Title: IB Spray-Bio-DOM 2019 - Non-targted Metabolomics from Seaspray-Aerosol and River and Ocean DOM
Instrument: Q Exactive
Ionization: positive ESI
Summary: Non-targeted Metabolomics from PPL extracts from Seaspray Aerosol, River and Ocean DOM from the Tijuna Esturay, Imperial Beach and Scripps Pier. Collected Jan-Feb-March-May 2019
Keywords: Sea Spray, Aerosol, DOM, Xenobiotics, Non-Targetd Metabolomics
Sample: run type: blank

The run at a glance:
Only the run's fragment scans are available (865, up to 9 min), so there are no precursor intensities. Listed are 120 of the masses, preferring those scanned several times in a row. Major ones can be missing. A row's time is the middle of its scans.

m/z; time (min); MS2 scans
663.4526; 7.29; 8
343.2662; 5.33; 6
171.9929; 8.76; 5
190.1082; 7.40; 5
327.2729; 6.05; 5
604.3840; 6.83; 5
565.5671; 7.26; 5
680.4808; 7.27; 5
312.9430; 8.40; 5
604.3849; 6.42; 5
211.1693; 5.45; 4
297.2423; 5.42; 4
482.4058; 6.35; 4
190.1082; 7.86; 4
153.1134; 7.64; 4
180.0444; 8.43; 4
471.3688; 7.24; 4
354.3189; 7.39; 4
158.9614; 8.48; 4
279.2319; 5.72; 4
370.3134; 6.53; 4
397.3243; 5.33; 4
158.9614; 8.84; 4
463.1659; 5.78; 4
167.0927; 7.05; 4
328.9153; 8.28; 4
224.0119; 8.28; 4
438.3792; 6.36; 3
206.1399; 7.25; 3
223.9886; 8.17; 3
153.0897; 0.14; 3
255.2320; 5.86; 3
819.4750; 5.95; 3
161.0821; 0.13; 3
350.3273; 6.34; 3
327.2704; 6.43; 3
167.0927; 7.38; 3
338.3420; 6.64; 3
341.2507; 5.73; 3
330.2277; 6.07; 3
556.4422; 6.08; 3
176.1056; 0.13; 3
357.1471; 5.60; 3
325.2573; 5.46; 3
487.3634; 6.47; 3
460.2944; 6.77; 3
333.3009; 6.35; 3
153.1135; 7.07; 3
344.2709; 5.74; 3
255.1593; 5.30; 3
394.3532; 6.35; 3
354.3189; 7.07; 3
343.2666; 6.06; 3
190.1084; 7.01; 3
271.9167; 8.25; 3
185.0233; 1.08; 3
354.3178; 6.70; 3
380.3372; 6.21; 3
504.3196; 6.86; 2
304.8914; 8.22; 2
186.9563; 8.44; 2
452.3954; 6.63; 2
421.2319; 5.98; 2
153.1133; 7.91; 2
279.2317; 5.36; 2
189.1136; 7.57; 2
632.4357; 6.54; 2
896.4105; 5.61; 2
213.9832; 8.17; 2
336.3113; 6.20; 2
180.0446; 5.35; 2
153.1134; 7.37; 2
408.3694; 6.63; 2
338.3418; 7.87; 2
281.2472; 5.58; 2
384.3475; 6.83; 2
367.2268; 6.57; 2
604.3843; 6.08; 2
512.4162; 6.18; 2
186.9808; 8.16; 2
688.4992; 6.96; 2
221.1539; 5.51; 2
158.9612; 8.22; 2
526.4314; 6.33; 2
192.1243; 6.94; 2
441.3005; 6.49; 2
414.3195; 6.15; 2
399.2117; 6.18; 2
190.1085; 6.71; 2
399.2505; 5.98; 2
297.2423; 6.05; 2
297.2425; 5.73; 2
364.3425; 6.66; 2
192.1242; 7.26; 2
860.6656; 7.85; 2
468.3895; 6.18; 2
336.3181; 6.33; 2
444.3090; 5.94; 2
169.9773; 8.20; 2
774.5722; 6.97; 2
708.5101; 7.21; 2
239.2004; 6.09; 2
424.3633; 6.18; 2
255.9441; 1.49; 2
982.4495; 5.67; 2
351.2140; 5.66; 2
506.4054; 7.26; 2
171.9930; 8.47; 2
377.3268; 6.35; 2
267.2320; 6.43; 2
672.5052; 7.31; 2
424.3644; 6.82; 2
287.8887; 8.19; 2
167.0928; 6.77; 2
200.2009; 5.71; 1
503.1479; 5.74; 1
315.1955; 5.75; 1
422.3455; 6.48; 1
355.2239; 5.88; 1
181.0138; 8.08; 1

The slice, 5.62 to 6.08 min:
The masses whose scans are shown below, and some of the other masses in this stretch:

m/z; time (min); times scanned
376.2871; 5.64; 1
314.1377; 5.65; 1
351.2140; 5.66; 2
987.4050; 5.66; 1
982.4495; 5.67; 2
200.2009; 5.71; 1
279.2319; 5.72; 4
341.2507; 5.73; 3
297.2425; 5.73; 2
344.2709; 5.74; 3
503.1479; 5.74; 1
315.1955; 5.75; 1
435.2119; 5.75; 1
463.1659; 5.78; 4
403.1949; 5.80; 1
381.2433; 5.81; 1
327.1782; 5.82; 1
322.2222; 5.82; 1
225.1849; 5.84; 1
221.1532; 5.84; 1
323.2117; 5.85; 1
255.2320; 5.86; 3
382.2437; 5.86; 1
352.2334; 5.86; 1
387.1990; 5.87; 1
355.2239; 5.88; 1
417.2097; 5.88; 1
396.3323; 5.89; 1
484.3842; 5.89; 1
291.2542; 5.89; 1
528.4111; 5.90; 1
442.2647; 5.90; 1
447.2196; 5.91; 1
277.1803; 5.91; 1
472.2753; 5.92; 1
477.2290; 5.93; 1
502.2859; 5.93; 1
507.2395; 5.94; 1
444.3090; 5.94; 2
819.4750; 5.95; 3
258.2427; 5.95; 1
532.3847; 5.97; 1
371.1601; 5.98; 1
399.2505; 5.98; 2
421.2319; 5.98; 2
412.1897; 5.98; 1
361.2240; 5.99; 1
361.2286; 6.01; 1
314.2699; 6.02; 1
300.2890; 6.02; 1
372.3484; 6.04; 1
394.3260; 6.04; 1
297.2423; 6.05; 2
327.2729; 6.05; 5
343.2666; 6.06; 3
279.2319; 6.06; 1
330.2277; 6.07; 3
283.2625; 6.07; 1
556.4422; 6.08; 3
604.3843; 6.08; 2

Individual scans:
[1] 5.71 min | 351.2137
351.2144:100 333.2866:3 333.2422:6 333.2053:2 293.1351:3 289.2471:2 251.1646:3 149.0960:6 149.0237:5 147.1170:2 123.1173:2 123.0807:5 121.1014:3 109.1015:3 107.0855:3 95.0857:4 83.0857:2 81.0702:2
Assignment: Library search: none. No formula scored well. By mass alone: 149.0960 C10H13O+, 147.1170 C11H15+, 123.1173 C9H15+, 123.0807 C8H11O+, 121.1014 C9H13+, 109.1015 C8H13+, 107.0855 C8H11+, 95.0857 C7H11+, 83.0857 C6H11+, 81.0702 C6H9+.

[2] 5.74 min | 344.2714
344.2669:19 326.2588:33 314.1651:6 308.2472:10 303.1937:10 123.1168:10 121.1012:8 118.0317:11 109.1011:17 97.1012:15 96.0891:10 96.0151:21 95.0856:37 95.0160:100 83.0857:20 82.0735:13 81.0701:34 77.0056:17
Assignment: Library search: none. No formula scored well. By mass alone: 123.1168 C9H15+, 121.1012 C9H13+, 109.1011 C8H13+, 97.1012 C7H13+, 95.0856 C7H11+, 83.0857 C6H11+, 81.0701 C6H9+.

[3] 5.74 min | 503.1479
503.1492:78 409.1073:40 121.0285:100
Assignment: C32H23O6+; most likely C32H22O6 as [M+H]+. No structure assigned. Class: Benzene and substituted derivatives.
Assigned peaks: 503.1492 precursor; 409.1073 C26H17O5+ (C6H6O lost); 121.0285 C7H5O2+

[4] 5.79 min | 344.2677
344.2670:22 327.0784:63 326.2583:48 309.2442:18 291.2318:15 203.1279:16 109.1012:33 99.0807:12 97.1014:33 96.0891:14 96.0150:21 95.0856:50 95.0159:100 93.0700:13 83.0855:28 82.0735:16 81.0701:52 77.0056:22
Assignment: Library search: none. No formula scored well. Neutral losses: H2O to 326.2583. By mass alone: 109.1012 C8H13+, 99.0807 C6H11O+, 97.1014 C7H13+, 95.0856 C7H11+, 93.0700 C7H9+, 83.0855 C6H11+, 81.0701 C6H9+.

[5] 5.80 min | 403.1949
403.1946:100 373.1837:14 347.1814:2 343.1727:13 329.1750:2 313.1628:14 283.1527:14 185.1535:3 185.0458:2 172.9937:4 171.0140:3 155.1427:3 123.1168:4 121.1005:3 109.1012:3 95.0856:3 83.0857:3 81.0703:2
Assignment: Best ion formula, uncertain: C17H32NaO9+. This scan alone may not settle the call.
Assigned peaks: 403.1946 precursor; 373.1837 C16H30NaO8+ (CH2O lost); 343.1727 C15H28NaO7+ (C2H4O2 lost); 313.1628 C14H26NaO6+ (C3H6O3 lost); 283.1527 C13H24NaO5+; 185.1535 C11H21O2+; 155.1427 C10H19O+; 123.1168 C9H15+; 121.1005 C9H13+; 109.1012 C8H13+; 95.0856 C7H11+; 83.0857 C6H11+; 81.0703 C6H9+

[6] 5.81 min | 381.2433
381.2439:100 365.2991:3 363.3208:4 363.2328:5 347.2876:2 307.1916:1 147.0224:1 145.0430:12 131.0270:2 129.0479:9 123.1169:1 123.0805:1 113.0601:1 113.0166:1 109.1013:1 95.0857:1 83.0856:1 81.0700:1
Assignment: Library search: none. No formula scored well. Neutral losses: H2O to 363.2328. By mass alone: 123.1169 C9H15+, 123.0805 C8H11O+, 109.1013 C8H13+, 95.0857 C7H11+, 83.0856 C6H11+, 81.0700 C6H9+.

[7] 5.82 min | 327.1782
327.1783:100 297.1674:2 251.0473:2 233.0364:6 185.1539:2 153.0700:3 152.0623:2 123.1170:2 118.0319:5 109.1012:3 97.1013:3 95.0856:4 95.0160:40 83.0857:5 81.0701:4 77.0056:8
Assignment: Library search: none. No formula scored well. By mass alone: 109.1012 C8H13+, 97.1013 C7H13+, 95.0856 C7H11+, 83.0857 C6H11+, 81.0701 C6H9+.

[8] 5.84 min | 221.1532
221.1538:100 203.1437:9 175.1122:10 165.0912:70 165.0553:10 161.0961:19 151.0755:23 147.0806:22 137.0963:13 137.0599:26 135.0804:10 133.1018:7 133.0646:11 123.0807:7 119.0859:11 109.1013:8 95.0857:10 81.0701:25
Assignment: Tentatively 2,6-Di-tert-butyl-1,4-benzoquinone, CC(C)(C)C1=CC(=O)C=C(C(C)(C)C)C1=O (C14H20O2, [M+H]+).
Structure candidates for C14H20O2 [M+H]+, most likely first: 2,6-Di-tert-butyl-1,4-benzoquinone, CC(C)(C)C1=CC(=O)C=C(C(C)(C)C)C1=O, p=58%; CC(C)(C)C1=CC(=O)C(C(C)(C)C)=CC1=O, p=7%; 2,2,5,7,8-Pentamethyl-6-chromanol, Cc1c(C)c2c(c(C)c1O)CCC(C)(C)O2, p=6%; 2,6-di(butan-2-yl)cyclohexa-2,5-diene-1,4-dione, CCC(C)C1=CC(=O)C=C(C(C)CC)C1=O, p=4%; other, p=25%
Assigned peaks: 221.1538 precursor; 203.1437 C14H19O+ (H2O lost); 175.1122 C12H15O+ (C2H6O lost); 165.0912 C10H13O2+ (C4H8 lost); 161.0961 C11H13O+ (C3H8O lost); 151.0755 C9H11O2+ (C5H10 lost); 147.0806 C10H11O+ (C4H10O lost); 137.0963 C9H13O+ (C5H8O lost); 137.0599 C8H9O2+ (C6H12 lost); 135.0804 C9H11O+ (C5H10O lost); 133.1018 C10H13+ (C4H8O2 lost); 133.0646 C9H9O+ (C5H12O lost); 123.0807 C8H11O+ (C6H10O lost); 119.0859 C9H11+; 109.1013 C8H13+; 95.0857 C7H11+; 81.0701 C6H9+

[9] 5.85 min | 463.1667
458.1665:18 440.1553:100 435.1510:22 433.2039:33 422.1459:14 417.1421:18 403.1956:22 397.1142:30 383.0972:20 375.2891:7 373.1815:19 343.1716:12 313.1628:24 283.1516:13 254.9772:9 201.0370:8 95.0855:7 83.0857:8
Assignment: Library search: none. No formula scored well. By mass alone: 95.0855 C7H11+, 83.0857 C6H11+.

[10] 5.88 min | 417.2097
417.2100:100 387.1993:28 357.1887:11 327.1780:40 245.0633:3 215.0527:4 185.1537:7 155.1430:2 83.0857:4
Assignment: C18H34NaO9+; most likely C18H34O9 as [M+Na]+. No structure assigned. This ion alone may not settle the call.
Assigned peaks: 417.2100 precursor; 387.1993 C17H32NaO8+ (CH2O lost); 357.1887 C16H30NaO7+ (C2H4O2 lost); 327.1780 C15H28NaO6+ (C3H6O3 lost); 245.0633 C8H14NaO7+; 215.0527 C7H12NaO6+; 185.1537 C11H21O2+; 155.1430 C10H19O+; 83.0857 C6H11+

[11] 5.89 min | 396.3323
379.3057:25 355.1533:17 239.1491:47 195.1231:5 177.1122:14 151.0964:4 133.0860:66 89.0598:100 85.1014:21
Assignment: Tentatively 2-[2-[2-[2-(2-decoxyethoxy)ethoxy]ethoxy]ethoxy]ethanol, CCCCCCCCCCOCCOCCOCCOCCOCCO or a related isomer (C20H42O6, [M+NH4]+). Class: Organooxygen compounds.
Assigned peaks: 379.3057 C20H43O6+ (NH3 lost); 239.1491 C10H23O6+; 195.1231 C8H19O5+; 177.1122 C8H17O4+; 151.0964 C6H15O4+; 133.0860 C6H13O3+; 89.0598 C4H9O2+; 85.1014 C6H13+

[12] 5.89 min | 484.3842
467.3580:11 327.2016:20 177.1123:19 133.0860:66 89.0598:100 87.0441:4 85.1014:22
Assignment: Tentatively CCCCCCCCCCOCCOCCOCCOCCOCCOCCOCCO or a related isomer (C24H50O8, [M+NH4]+). Class: Organooxygen compounds.
Assigned peaks: 467.3580 C24H51O8+ (NH3 lost); 327.2016 C14H31O8+; 177.1123 C8H17O4+; 133.0860 C6H13O3+; 89.0598 C4H9O2+; 87.0441 C4H7O2+; 85.1014 C6H13+

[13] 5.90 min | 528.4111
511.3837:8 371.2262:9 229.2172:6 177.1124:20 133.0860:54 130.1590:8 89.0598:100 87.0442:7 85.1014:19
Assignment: C26H58NO9+; most likely C26H54O9 as [M+NH4]+. No structure assigned. Class: Organooxygen compounds.
Structure candidates for C26H54O9 [M+NH4]+, most likely first: CCCCCCCCCCOCCOCCOCCOCCOCCOCCOCCOCCO, p=46%; CC(C)CCCCCCCOCCOCCOCCOCCOCCOCCOCCOCCO, p=5%; other, p=49%
Assigned peaks: 511.3837 C26H55O9+ (NH3 lost); 229.2172 C14H29O2+; 177.1124 C8H17O4+; 133.0860 C6H13O3+; 89.0598 C4H9O2+; 87.0442 C4H7O2+; 85.1014 C6H13+

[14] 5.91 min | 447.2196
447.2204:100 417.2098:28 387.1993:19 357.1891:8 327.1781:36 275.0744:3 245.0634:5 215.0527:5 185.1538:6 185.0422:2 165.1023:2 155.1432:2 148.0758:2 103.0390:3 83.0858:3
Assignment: C19H36NaO10+; most likely C19H36O10 as [M+Na]+. No structure assigned. This ion alone may not settle the call.
Assigned peaks: 447.2204 precursor; 417.2098 C18H34NaO9+ (CH2O lost); 387.1993 C17H32NaO8+ (C2H4O2 lost); 357.1891 C16H30NaO7+ (C3H6O3 lost); 327.1781 C15H28NaO6+; 275.0744 C9H16NaO8+; 245.0634 C8H14NaO7+; 215.0527 C7H12NaO6+; 185.1538 C11H21O2+; 185.0422 C6H10NaO5+; 155.1432 C10H19O+; 103.0390 C4H7O3+; 83.0858 C6H11+

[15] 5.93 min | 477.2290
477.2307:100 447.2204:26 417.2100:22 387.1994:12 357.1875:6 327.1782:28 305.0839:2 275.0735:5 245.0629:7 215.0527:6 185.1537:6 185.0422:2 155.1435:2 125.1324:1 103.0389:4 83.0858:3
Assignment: Best ion formula, uncertain: C20H38NaO11+.
Assigned peaks: 477.2307 precursor; 447.2204 C19H36NaO10+ (CH2O lost); 417.2100 C18H34NaO9+ (C2H4O2 lost); 387.1994 C17H32NaO8+ (C3H6O3 lost); 357.1875 C16H30NaO7+; 327.1782 C15H28NaO6+; 305.0839 C10H18NaO9+; 275.0735 C9H16NaO8+; 245.0629 C8H14NaO7+; 215.0527 C7H12NaO6+; 185.1537 C11H21O2+; 185.0422 C6H10NaO5+; 155.1435 C10H19O+; 125.1324 C9H17+; 103.0389 C4H7O3+; 83.0858 C6H11+

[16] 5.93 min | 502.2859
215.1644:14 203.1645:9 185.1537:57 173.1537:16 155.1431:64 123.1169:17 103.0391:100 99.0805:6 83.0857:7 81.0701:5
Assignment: C21H44NO12+; most likely C21H40O12 as [M+NH4]+. No structure assigned.
Assigned peaks: 215.1644 C12H23O3+; 203.1645 C11H23O3+; 185.1537 C11H21O2+; 173.1537 C10H21O2+; 155.1431 C10H19O+; 123.1169 C9H15+; 103.0391 C4H7O3+; 99.0805 C6H11O+; 83.0857 C6H11+; 81.0701 C6H9+

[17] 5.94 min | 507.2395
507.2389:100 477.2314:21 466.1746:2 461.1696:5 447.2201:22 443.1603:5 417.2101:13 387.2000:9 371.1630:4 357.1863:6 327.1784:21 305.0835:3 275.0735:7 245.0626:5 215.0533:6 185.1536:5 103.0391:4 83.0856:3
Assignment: Elutes with scan 16, and together they fit one molecule, C21H40O12, as [M+NH4]+ there and [M+Na]+ here. So this ion is probably C21H40NaO12+.
Assigned peaks: 507.2389 precursor; 477.2314 C20H38NaO11+ (CH2O lost); 447.2201 C19H36NaO10+ (C2H4O2 lost); 417.2101 C18H34NaO9+ (C3H6O3 lost); 387.2000 C17H32NaO8+; 327.1784 C15H28NaO6+; 305.0835 C10H18NaO9+; 275.0735 C9H16NaO8+; 245.0626 C8H14NaO7+; 215.0533 C7H12NaO6+; 185.1536 C11H21O2+; 103.0391 C4H7O3+; 83.0856 C6H11+

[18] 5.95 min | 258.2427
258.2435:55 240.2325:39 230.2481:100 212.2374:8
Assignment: C15H32NO2+; most likely C15H31NO2 as [M+H]+. No structure assigned.
Assigned peaks: 258.2435 precursor; 240.2325 C15H30NO+ (H2O lost); 230.2481 C14H32NO+ (CO lost); 212.2374 C14H30N+ (CH2O2 lost)

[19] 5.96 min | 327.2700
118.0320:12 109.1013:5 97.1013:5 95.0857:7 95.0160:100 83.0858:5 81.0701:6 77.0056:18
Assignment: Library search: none. No formula scored well. By mass alone: 109.1013 C8H13+, 95.0857 C7H11+, 83.0858 C6H11+, 81.0701 C6H9+.

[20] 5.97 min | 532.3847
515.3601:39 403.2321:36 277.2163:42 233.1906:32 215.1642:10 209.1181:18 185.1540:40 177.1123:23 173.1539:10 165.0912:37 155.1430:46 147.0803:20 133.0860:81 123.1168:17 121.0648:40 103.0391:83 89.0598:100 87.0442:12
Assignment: Best ion formula, uncertain: C28H54NO8+.
Assigned peaks: 515.3601 C28H51O8+ (NH3 lost); 403.2321 C20H35O8+; 277.2163 C18H29O2+; 233.1906 C16H25O+; 215.1642 C12H23O3+; 209.1181 C12H17O3+; 185.1540 C11H21O2+; 173.1539 C10H21O2+; 165.0912 C10H13O2+; 155.1430 C10H19O+; 147.0803 C10H11O+; 123.1168 C9H15+; 121.0648 C8H9O+; 103.0391 C4H7O3+; 87.0442 C4H7O2+

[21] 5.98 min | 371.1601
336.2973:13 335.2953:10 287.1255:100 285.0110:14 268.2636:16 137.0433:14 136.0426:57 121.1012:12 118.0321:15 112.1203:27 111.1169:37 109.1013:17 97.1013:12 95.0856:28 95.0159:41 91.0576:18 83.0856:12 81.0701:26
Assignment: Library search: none. No formula scored well. By mass alone: 121.1012 C9H13+, 111.1169 C8H15+, 109.1013 C8H13+, 97.1013 C7H13+, 95.0856 C7H11+, 83.0856 C6H11+, 81.0701 C6H9+.

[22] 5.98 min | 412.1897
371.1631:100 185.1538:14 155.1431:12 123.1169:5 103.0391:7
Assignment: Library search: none. Ranked ion formulas (unconfirmed): C19H30N3O5S+ 0.40. By mass alone: 155.1431 C10H19O+, 103.0391 C4H7O3+.

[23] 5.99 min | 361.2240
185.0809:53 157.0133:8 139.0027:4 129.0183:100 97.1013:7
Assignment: Tributyl citrate, CCCCOC(=O)CC(O)(CC(=O)OCCCC)C(=O)OCCCC or a close isomer (C18H32O7, [M+H]+). Class: Carboxylic acids and derivatives.
Structure candidates for C18H32O7 [M+H]+, most likely first: Tributyl citrate, CCCCOC(=O)CC(O)(CC(=O)OCCCC)C(=O)OCCCC, p=29%; tris(2-methylpropyl) 2-hydroxypropane-1,2,3-tricarboxylate, CC(C)COC(=O)CC(O)(CC(=O)OCC(C)C)C(=O)OCC(C)C, p=4%; other, p=67%
Assigned peaks: 185.0809 C9H13O4+; 157.0133 C6H5O5+; 129.0183 C5H5O4+; 97.1013 C7H13+

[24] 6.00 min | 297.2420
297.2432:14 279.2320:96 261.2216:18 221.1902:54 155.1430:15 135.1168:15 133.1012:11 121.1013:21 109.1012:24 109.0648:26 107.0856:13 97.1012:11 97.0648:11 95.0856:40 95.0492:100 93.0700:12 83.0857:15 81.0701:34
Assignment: Ion formula C18H33O3+; adduct and structure open.
Assigned peaks: 297.2432 precursor; 279.2320 C18H31O2+ (H2O lost); 261.2216 C18H29O+ (2 H2O lost); 221.1902 C15H25O+ (C3H8O2 lost); 155.1430 C10H19O+; 135.1168 C10H15+; 133.1012 C10H13+; 121.1013 C9H13+; 109.1012 C8H13+; 109.0648 C7H9O+; 107.0856 C8H11+; 97.1012 C7H13+; 97.0648 C6H9O+; 95.0856 C7H11+; 95.0492 C6H7O+; 93.0700 C7H9+; 83.0857 C6H11+; 81.0701 C6H9+

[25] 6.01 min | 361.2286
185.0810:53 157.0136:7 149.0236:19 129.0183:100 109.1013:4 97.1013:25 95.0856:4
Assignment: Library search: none. No formula scored well. By mass alone: 157.0136 C6H5O5+, 129.0183 C5H5O4+, 97.1013 C7H13+.

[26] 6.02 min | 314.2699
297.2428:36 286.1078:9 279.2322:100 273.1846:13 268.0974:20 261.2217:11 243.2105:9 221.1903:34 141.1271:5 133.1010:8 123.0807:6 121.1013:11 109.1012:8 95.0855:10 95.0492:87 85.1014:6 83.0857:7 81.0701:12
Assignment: C18H36NO3+; most likely C18H32O3 as [M+NH4]+. No structure assigned.
Structure candidates for C18H32O3 [M+NH4]+, most likely first: CCCCCCCCCCC(=O)CCC(=O)CCC(C)=O (in silico), p=4%; octadecane-3,6,9-trione, CCCCCCCCCC(=O)CCC(=O)CCC(=O)CC, p=3%; 15,15-dimethylhexadecane-2,5,13-trione, CC(=O)CCC(=O)CCCCCCCC(=O)CC(C)(C)C, p=3%; other, p=90%
Assigned peaks: 297.2428 C18H33O3+ (NH3 lost); 279.2322 C18H31O2+ (H2O + NH3 lost); 261.2217 C18H29O+ (2 H2O + NH3 lost); 243.2105 C18H27+; 221.1903 C15H25O+; 141.1271 C9H17O+; 133.1010 C10H13+; 123.0807 C8H11O+; 121.1013 C9H13+; 109.1012 C8H13+; 95.0855 C7H11+; 95.0492 C6H7O+; 85.1014 C6H13+; 83.0857 C6H11+; 81.0701 C6H9+

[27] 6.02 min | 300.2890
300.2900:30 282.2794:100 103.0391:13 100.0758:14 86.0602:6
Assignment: Ion formula C18H38NO2+; adduct and structure open. Possibly formed in the source.
Assigned peaks: 300.2900 precursor; 282.2794 C18H36NO+ (H2O lost); 100.0758 C5H10NO+; 86.0602 C4H8NO+

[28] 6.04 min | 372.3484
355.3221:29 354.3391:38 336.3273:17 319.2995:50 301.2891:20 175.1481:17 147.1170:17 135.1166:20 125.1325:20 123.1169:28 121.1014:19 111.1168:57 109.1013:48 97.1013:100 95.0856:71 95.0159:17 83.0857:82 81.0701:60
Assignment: Ion formula C22H46NO3+; adduct and structure open.
Assigned peaks: 355.3221 C22H43O3+ (NH3 lost); 336.3273 C22H42NO+ (2 H2O lost); 319.2995 C22H39O+ (2 H2O + NH3 lost); 301.2891 C22H37+; 175.1481 C13H19+; 147.1170 C11H15+; 135.1166 C10H15+; 125.1325 C9H17+; 123.1169 C9H15+; 121.1014 C9H13+; 111.1168 C8H15+; 109.1013 C8H13+; 97.1013 C7H13+; 95.0856 C7H11+; 83.0857 C6H11+; 81.0701 C6H9+

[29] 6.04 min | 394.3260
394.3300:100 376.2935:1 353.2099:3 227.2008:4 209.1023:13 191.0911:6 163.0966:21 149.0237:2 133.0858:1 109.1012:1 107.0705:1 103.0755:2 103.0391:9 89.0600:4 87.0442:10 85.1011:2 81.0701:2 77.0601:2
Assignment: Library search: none. No formula scored well. By mass alone: 163.0966 C7H15O4+, 133.0858 C6H13O3+, 109.1012 C8H13+, 107.0705 C4H11O3+, 103.0755 C5H11O2+, 103.0391 C4H7O3+, 89.0600 C4H9O2+, 87.0442 C4H7O2+, 85.1011 C6H13+, 81.0701 C6H9+, 77.0601 C3H9O2+. Possible markers: 89.0600 (polyethylene glycol unit).

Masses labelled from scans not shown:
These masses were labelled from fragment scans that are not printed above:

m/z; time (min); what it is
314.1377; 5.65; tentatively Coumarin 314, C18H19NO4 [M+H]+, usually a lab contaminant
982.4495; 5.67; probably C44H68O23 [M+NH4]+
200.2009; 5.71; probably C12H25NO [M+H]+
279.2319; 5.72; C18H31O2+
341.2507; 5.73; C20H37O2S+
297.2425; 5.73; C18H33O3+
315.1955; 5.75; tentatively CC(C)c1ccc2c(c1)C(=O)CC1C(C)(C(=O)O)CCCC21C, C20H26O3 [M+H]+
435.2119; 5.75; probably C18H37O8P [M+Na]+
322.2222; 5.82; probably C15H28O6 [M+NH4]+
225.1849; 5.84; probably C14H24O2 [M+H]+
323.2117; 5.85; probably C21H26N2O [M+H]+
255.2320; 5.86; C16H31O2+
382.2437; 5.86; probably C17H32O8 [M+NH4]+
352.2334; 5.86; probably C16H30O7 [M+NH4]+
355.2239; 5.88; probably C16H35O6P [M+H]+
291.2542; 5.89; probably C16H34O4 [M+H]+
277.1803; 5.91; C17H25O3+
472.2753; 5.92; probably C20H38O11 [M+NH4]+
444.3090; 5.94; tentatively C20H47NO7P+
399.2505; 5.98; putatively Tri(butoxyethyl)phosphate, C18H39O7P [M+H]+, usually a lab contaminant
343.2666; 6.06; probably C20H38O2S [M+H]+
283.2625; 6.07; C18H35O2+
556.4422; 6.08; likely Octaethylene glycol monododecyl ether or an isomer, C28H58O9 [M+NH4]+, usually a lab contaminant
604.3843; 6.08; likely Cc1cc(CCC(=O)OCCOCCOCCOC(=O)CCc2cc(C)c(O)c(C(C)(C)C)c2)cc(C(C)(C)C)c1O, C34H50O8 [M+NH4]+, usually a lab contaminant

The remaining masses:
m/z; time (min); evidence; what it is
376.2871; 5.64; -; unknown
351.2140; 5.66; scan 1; unknown
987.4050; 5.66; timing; probably [M+Na]+ of the molecule that gives 982.4495 (C44H68O23)
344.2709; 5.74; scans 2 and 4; unknown
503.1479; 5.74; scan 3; probably C32H22O6 [M+H]+
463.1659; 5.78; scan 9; unknown
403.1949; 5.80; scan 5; tentatively C17H32NaO9+
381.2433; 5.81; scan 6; unknown
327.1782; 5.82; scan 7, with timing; probably [M+Na]+ of the molecule that gives 322.2222 (C15H28O6)
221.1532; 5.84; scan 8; tentatively 2,6-Di-tert-butyl-1,4-benzoquinone, C14H20O2 [M+H]+, usually a lab contaminant
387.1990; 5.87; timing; probably [M+Na]+ of the molecule that gives 382.2437 (C17H32O8)
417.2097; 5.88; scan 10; probably C18H34O9 [M+Na]+
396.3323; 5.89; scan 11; tentatively 2-[2-[2-[2-(2-decoxyethoxy)ethoxy]ethoxy]ethoxy]ethanol or an isomer, C20H42O6 [M+NH4]+, usually a lab contaminant
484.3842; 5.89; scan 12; tentatively CCCCCCCCCCOCCOCCOCCOCCOCCOCCOCCO or an isomer, C24H50O8 [M+NH4]+, usually a lab contaminant
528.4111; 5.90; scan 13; probably C26H54O9 [M+NH4]+
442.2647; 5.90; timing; probably [M+NH4]+ of the molecule that gives 447.2196 (C19H36O10)
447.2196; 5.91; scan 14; probably C19H36O10 [M+Na]+
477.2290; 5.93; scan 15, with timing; probably [M+Na]+ of the molecule that gives 472.2753 (C20H38O11)
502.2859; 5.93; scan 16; probably C21H40O12 [M+NH4]+
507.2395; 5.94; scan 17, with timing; probably [M+Na]+ of the molecule that gives 502.2859 (C21H40O12)
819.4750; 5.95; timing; probably [2M+Na]+ of the molecule that gives 399.2505 (putatively Tri(butoxyethyl)phosphate), usually a lab contaminant
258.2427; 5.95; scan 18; probably C15H31NO2 [M+H]+
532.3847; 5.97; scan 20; tentatively C28H54NO8+
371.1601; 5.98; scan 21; unknown
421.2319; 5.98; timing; probably [M+Na]+ of the molecule that gives 399.2505 (putatively Tri(butoxyethyl)phosphate), usually a lab contaminant
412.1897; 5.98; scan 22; unknown
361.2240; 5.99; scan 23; Tributyl citrate or an isomer, C18H32O7 [M+H]+, usually a lab contaminant
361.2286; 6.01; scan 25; unknown
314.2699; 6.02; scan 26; probably C18H32O3 [M+NH4]+
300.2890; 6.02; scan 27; C18H38NO2+
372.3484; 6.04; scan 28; C22H46NO3+
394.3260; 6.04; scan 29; unknown
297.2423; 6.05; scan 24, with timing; probably [M+H]+ of the molecule that gives 314.2699 (C18H32O3)
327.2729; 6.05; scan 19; unknown
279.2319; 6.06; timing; probably [M+H-H2O]+ of the molecule that gives 314.2699 (C18H32O3)
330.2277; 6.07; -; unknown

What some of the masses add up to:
- At 5.67 min, 2 masses probably come from one molecule, C44H68O23: 982.4495 [M+NH4]+ and 987.4050 [M+Na]+.
- At 5.82 min, 2 masses probably come from one molecule, C15H28O6: 322.2222 [M+NH4]+ and 327.1782 [M+Na]+.
- At 5.86 min, 2 masses probably come from one molecule, C17H32O8: 382.2437 [M+NH4]+ and 387.1990 [M+Na]+.
- At 5.91 min, 2 masses probably come from one molecule, C19H36O10: 447.2196 [M+Na]+ and 442.2647 [M+NH4]+.
- At 5.92 min, 2 masses probably come from one molecule, C20H38O11: 472.2753 [M+NH4]+ and 477.2290 [M+Na]+.
- At 5.93 min, 2 masses probably come from one molecule, C21H40O12: 502.2859 [M+NH4]+ and 507.2395 [M+Na]+.
- At 5.98 min, 3 masses probably come from one molecule, putatively Tri(butoxyethyl)phosphate (C18H39O7P), usually a lab contaminant: 399.2505 [M+H]+, 421.2319 [M+Na]+ and 819.4750 [2M+Na]+.
- At 6.02 min, 3 masses probably come from one molecule, C18H32O3: 314.2699 [M+NH4]+, 297.2423 [M+H]+ and 279.2319 [M+H-H2O]+.